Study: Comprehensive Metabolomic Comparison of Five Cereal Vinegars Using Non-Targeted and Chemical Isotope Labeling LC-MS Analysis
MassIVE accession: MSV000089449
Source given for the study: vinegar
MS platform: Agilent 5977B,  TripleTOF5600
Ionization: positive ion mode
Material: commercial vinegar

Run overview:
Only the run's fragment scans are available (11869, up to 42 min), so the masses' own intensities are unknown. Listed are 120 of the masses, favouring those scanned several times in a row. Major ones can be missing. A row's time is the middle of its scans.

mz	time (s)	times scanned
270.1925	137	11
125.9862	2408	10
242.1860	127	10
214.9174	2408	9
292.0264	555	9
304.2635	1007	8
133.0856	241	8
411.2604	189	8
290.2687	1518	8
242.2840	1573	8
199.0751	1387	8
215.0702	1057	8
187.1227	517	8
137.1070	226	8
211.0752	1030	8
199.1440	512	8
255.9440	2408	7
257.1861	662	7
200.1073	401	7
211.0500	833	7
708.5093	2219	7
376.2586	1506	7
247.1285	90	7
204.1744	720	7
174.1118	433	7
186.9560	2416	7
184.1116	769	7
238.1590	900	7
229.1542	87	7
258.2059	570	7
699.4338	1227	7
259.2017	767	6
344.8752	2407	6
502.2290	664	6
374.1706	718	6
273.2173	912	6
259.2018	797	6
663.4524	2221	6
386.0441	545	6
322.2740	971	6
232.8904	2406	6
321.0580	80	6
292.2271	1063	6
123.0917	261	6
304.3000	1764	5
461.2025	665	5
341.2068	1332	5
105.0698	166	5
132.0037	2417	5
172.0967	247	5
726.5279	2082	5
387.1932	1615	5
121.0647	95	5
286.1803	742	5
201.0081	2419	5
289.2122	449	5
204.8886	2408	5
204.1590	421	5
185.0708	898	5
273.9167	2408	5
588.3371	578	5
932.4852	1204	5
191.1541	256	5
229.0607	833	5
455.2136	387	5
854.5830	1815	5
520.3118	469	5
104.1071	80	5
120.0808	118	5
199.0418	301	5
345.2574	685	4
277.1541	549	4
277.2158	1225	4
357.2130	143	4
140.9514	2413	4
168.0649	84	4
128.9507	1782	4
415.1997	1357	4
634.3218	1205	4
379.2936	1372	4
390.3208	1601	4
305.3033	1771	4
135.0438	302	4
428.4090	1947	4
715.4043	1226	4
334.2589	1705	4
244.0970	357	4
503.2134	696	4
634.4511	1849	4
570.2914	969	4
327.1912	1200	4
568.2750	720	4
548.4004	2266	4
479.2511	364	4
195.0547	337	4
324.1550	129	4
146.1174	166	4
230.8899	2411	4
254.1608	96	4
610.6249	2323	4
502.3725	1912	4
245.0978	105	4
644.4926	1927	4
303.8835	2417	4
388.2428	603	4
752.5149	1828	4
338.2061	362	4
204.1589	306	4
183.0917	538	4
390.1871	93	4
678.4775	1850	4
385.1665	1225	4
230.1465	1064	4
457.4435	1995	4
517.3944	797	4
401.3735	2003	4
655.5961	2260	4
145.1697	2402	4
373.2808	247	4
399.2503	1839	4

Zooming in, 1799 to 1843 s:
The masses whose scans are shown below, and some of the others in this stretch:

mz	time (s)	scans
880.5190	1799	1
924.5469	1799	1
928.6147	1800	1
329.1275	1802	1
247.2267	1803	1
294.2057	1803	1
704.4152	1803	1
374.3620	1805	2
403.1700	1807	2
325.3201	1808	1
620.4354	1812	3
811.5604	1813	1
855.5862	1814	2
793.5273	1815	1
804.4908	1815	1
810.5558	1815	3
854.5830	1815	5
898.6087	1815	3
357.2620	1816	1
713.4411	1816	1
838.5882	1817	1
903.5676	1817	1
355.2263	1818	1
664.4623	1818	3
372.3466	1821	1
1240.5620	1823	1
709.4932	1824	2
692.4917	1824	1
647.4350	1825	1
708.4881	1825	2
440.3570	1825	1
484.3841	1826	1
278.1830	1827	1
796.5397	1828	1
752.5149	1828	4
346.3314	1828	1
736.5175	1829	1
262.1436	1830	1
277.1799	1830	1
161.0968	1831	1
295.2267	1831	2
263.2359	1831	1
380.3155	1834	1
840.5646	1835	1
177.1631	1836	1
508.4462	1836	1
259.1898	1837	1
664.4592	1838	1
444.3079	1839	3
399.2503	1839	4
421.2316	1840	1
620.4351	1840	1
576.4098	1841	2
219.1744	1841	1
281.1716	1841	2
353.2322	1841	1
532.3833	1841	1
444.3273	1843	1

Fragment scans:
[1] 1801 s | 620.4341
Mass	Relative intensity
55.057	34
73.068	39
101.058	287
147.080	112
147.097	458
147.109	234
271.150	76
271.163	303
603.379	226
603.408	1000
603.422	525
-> The ion is C30H63NNaO10+. Another ion of the same compound would help confirm this.

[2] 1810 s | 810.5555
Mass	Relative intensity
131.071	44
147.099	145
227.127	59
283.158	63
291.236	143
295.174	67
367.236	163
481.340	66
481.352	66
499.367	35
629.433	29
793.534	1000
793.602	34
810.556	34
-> Likely formula C41H76O14 ([M+NH4]+, ion C41H80NO14+).
Annotated peaks:
131.071 C6H11O3+
227.127 C12H19O4+
295.174 C13H27O7+
481.340 C24H49O9+
793.534 C41H77O14+ (loss of NH3)
810.556 C41H80NO14+ (precursor)

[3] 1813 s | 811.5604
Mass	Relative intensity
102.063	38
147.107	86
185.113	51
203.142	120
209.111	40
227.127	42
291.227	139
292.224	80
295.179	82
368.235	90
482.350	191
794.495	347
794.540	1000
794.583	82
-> Best ion formula, uncertain: C41H80NO14+. The selected precursor is its M+1 isotope peak.

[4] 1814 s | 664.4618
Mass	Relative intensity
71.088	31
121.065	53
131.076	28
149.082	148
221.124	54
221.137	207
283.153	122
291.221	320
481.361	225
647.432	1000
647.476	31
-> Best ion formula, uncertain: C34H66NO11+.
Annotated peaks:
121.065 C8H9O+
149.082 C6H13O4+
221.137 C10H21O5+
283.153 C15H23O5+
647.432 C34H63O11+ (loss of NH3)

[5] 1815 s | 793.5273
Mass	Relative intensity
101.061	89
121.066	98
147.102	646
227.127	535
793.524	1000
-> Comes out with scan 2, and the two masses fit one molecule, C41H76O14, as [M+NH4]+ there and [M+H]+ here. That would make the ion C41H77O14+.
Annotated peaks:
121.066 C8H9O+
147.102 C7H15O3+
227.127 C12H19O4+
793.524 C41H77O14+ (precursor)

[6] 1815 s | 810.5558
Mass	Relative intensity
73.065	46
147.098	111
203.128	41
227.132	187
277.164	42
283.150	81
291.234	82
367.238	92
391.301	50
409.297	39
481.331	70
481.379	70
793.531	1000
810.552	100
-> Likely formula C41H76O14 ([M+NH4]+, ion C41H80NO14+).
Annotated peaks:
73.065 C4H9O+
203.128 C10H19O4+
277.164 C13H25O6+
283.150 C22H19+
291.234 C19H31O2+
391.301 C28H39O+
793.531 C41H77O14+ (loss of NH3)
810.552 C41H80NO14+ (precursor)

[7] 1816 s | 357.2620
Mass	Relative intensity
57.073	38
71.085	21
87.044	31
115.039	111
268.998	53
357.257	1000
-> By mass alone: 115.039 C5H7O3+, 87.044 C4H7O2+, 71.085 C5H11+.

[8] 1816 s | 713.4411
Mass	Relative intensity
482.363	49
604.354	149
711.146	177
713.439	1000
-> Best ion formula, uncertain: C36H66NaO12+. Another ion of the same compound would help confirm this.

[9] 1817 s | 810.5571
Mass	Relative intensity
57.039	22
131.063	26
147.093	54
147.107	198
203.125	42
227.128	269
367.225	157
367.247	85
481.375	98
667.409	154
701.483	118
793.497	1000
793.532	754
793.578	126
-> Likely formula C41H76O14 ([M+NH4]+, ion C41H80NO14+). A better scan would help confirm this.
Annotated peaks:
227.128 C12H19O4+
367.225 C24H31O3+
367.247 C21H35O5+
481.375 C25H53O8+
701.483 C38H69O11+
793.532 C41H77O14+ (loss of NH3)

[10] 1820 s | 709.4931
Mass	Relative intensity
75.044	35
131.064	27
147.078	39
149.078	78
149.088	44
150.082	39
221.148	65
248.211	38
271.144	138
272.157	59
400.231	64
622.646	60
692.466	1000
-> Likely formula C36H66O12 ([M+NH4]+, ion C36H70NO12+). The selected precursor is its M+1 isotope peak.

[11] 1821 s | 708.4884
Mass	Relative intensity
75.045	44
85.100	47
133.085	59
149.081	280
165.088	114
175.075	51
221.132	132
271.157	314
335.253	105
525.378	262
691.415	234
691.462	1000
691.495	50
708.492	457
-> The ion is C36H70NO12+.
Annotated peaks:
75.045 C3H7O2+
133.085 C6H13O3+
149.081 C6H13O4+
175.075 C11H11O2+
221.132 C17H17+
691.462 C36H67O12+ (loss of NH3)
708.492 C36H70NO12+ (precursor)

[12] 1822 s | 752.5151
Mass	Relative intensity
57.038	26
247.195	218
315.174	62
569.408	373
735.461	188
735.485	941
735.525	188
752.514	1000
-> Best ion formula, uncertain: C38H74NO13+. A better scan would help confirm this.
Annotated peaks:
315.174 C23H23O+
735.485 C38H71O13+ (loss of NH3)
752.514 C38H74NO13+ (precursor)

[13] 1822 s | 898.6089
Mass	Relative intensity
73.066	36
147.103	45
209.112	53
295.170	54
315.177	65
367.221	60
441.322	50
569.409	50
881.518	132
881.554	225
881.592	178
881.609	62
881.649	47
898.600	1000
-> By mass alone: 73.066 C4H9O+.

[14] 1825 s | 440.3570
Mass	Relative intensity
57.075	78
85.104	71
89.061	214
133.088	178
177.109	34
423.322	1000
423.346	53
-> Likely formula C22H46O7 ([M+NH4]+, ion C22H50NO7+).

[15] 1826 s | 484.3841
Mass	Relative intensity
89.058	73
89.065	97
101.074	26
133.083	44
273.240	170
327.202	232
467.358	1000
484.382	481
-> [M+NH4]+ of C24H50O8; a weak lead is CCCCCCCCCCOCCOCCOCCOCCOCCOCCOCCO or something close to it. Likely class: Organooxygen compounds.
Annotated peaks:
327.202 C14H31O8+
467.358 C24H51O8+ (loss of NH3)
484.382 C24H54NO8+ (precursor)

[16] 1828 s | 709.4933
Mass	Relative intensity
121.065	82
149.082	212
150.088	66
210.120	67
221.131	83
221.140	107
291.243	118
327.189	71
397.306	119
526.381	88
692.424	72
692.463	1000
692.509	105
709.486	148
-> Best ion formula, uncertain: C36H70NO12+. The selected precursor is its M+1 isotope peak.

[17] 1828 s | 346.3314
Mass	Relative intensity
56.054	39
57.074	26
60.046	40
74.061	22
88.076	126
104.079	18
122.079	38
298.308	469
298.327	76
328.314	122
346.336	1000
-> Precursor loses CH4S to 298.327. By mass alone: 88.076 C4H10NO+. Candidate ion formulas, none certain: C20H44NO3+, score 0.45.

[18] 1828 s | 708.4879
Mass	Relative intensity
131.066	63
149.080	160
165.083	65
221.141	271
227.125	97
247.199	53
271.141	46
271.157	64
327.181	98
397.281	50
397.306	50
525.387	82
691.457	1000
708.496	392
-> The ion is C36H70NO12+.

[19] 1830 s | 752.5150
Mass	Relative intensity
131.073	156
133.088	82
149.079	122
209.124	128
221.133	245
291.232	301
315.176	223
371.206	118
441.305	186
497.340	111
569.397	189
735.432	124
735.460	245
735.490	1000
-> Likely formula C38H70O13 ([M+NH4]+, ion C38H74NO13+). A better scan would help confirm this.
Annotated peaks:
221.133 C17H17+
291.232 C19H31O2+
315.176 C23H23O+
371.206 C19H31O7+
441.305 C21H45O9+
735.490 C38H71O13+ (loss of NH3)

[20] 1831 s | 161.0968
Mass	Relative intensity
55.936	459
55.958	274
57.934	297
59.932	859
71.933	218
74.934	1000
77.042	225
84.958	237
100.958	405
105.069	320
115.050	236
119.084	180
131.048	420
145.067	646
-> No confident match or formula.

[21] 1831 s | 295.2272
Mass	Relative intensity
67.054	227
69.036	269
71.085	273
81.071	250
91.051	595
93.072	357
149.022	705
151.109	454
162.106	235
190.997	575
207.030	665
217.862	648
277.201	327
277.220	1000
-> Best ion formula, uncertain: C18H31O3+. Some main peaks are unassigned, so the spectrum may be mixed.

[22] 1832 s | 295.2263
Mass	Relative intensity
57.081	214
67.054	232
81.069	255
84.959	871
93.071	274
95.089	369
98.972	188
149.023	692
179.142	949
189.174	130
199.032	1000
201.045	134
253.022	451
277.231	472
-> Likely formula C18H30O3 ([M+H]+, ion C18H31O3+).

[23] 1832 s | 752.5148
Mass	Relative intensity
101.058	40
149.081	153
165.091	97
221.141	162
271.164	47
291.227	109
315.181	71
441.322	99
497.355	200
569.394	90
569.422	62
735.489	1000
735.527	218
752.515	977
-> Best ion formula, uncertain: C38H74NO13+.
Annotated peaks:
149.081 C6H13O4+
165.091 C10H13O2+
315.181 C16H27O6+
441.322 C25H45O6+
569.394 C28H57O11+
569.422 C29H61O10+
735.489 C38H71O13+ (loss of NH3)
752.515 C38H74NO13+ (precursor)

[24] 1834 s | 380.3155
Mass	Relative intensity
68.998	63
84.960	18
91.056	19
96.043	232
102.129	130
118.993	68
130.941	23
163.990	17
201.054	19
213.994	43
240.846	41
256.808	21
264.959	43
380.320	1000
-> By mass alone: 102.129 C6H16N+. Candidate ion formulas, none certain: C23H42NO3+, score 0.39.

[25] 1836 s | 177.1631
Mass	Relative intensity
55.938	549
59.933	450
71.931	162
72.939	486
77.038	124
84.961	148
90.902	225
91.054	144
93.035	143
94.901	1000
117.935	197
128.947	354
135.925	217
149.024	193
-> Unassigned.

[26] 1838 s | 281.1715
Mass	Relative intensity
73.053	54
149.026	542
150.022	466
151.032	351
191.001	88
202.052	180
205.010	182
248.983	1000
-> The ion is C14H26NaO4+. Another ion of the same compound would help confirm this. Some main peaks are unassigned, so the spectrum may be mixed.

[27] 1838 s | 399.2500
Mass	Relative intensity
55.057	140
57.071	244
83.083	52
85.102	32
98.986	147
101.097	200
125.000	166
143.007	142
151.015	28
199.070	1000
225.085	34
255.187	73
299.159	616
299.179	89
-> The ion is C18H40O7P+. A better scan would help confirm this.

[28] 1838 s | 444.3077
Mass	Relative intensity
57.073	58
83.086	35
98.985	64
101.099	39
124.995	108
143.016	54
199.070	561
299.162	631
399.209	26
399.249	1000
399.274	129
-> Likely formula C20H43O7P ([M+NH4]+, ion C20H47NO7P+).
Annotated peaks:
98.985 H4O4P+
299.162 C12H28O6P+
399.249 C18H40O7P+ (loss of C2H7N)

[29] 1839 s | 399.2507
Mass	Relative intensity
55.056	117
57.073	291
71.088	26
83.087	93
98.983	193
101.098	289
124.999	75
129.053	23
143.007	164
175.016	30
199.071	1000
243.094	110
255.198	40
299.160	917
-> C18H39O7P, seen as [M+H]+. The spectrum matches Tri(butoxyethyl)phosphate, C(CC)COCCOP(=O)(OCCOCCCC)OCCOCCCC (MSI level 2). (Organic acids and derivatives / Organic phosphoric acids and derivatives).
Annotated peaks:
98.983 H4O4P+
124.999 C2H6O4P+
299.160 C12H28O6P+

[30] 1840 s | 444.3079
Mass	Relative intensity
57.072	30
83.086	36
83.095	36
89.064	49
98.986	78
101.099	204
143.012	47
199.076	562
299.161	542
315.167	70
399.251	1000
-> Likely formula C20H43O7P ([M+NH4]+, ion C20H47NO7P+).
Annotated peaks:
299.161 C12H28O6P+
399.251 C18H40O7P+ (loss of C2H7N)
Possible structures for C20H43O7P [M+NH4]+ (probability):
CCCCCCOCCOP(=O)(OCCOCCCC)OCCOCCCC (in silico) (10%)
not listed (90%)

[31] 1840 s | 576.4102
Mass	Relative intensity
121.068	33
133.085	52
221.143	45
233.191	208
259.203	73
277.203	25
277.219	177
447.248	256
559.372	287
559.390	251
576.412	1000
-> The ion is C30H58NO9+. A better scan would help confirm this.

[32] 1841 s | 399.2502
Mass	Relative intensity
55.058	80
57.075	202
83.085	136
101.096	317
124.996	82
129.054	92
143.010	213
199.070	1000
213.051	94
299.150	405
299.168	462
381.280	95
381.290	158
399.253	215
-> By mass alone: 83.085 C6H11+.

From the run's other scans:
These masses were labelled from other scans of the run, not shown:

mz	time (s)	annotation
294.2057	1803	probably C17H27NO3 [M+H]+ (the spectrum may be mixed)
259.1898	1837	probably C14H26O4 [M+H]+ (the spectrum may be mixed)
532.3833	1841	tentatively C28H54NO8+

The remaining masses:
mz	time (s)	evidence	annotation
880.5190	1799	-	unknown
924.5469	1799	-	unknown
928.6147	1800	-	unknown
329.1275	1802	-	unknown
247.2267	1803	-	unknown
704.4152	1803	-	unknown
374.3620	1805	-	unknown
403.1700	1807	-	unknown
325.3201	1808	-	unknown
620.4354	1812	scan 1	probably C30H63NNaO10+
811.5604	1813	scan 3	perhaps an isotope peak of C41H80NO14+
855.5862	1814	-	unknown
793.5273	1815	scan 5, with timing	probably [M+H]+ of the molecule that gives 810.5558 (C41H76O14), in a PEG-type series, so probably a contaminant
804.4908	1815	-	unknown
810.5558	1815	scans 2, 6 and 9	probably C41H76O14 [M+NH4]+, in a PEG-type series, so probably a contaminant
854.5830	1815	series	probably a PEG-type polymer or detergent, one of a series with steps of C2H4O
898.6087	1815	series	probably a PEG-type polymer or detergent, one of a series with steps of C2H4O
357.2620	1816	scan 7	unknown
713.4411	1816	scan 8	tentatively C36H66NaO12+
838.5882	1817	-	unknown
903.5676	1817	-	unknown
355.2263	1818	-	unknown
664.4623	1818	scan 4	tentatively C34H66NO11+
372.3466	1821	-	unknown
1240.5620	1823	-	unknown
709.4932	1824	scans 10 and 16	perhaps an isotope peak of C36H70NO12+
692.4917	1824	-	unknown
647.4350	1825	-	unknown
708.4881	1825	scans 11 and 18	C36H70NO12+
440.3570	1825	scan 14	probably C22H46O7 [M+NH4]+
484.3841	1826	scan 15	tentatively CCCCCCCCCCOCCOCCOCCOCCOCCOCCOCCO or an isomer, C24H50O8 [M+NH4]+, usually a lab contaminant
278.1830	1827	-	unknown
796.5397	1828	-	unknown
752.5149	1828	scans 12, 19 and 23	probably C38H70O13 [M+NH4]+
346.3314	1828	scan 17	unknown
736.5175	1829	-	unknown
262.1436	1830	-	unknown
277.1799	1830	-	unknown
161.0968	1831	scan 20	unknown
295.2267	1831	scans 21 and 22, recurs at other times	probably C18H30O3 [M+H]+ (perhaps background, or a peak's tail)
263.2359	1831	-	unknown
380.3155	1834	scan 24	unknown
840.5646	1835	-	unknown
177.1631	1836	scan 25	unknown
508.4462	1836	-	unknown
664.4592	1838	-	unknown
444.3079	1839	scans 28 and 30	probably C20H43O7P [M+NH4]+
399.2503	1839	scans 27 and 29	putatively Tri(butoxyethyl)phosphate, C18H39O7P [M+H]+, usually a lab contaminant
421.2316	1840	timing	probably [M+Na]+ of the molecule that gives 399.2503 (putatively Tri(butoxyethyl)phosphate), usually a lab contaminant
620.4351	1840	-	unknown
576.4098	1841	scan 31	probably C30H58NO9+
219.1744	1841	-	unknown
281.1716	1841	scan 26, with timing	probably [M+Na]+ of the molecule that gives 259.1898 (C14H26O4)
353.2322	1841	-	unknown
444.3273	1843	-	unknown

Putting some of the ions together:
- At 1815 s, 2 masses probably come from one molecule, C41H76O14, in a PEG-type series, so probably a contaminant: 810.5558 [M+NH4]+ and 793.5273 [M+H]+.
- At 1837 s, 2 masses probably come from one molecule, C14H26O4: 259.1898 [M+H]+ and 281.1716 [M+Na]+.
- At 1839 s, 2 masses probably come from one molecule, putatively Tri(butoxyethyl)phosphate (C18H39O7P), usually a lab contaminant: 399.2503 [M+H]+ and 421.2316 [M+Na]+.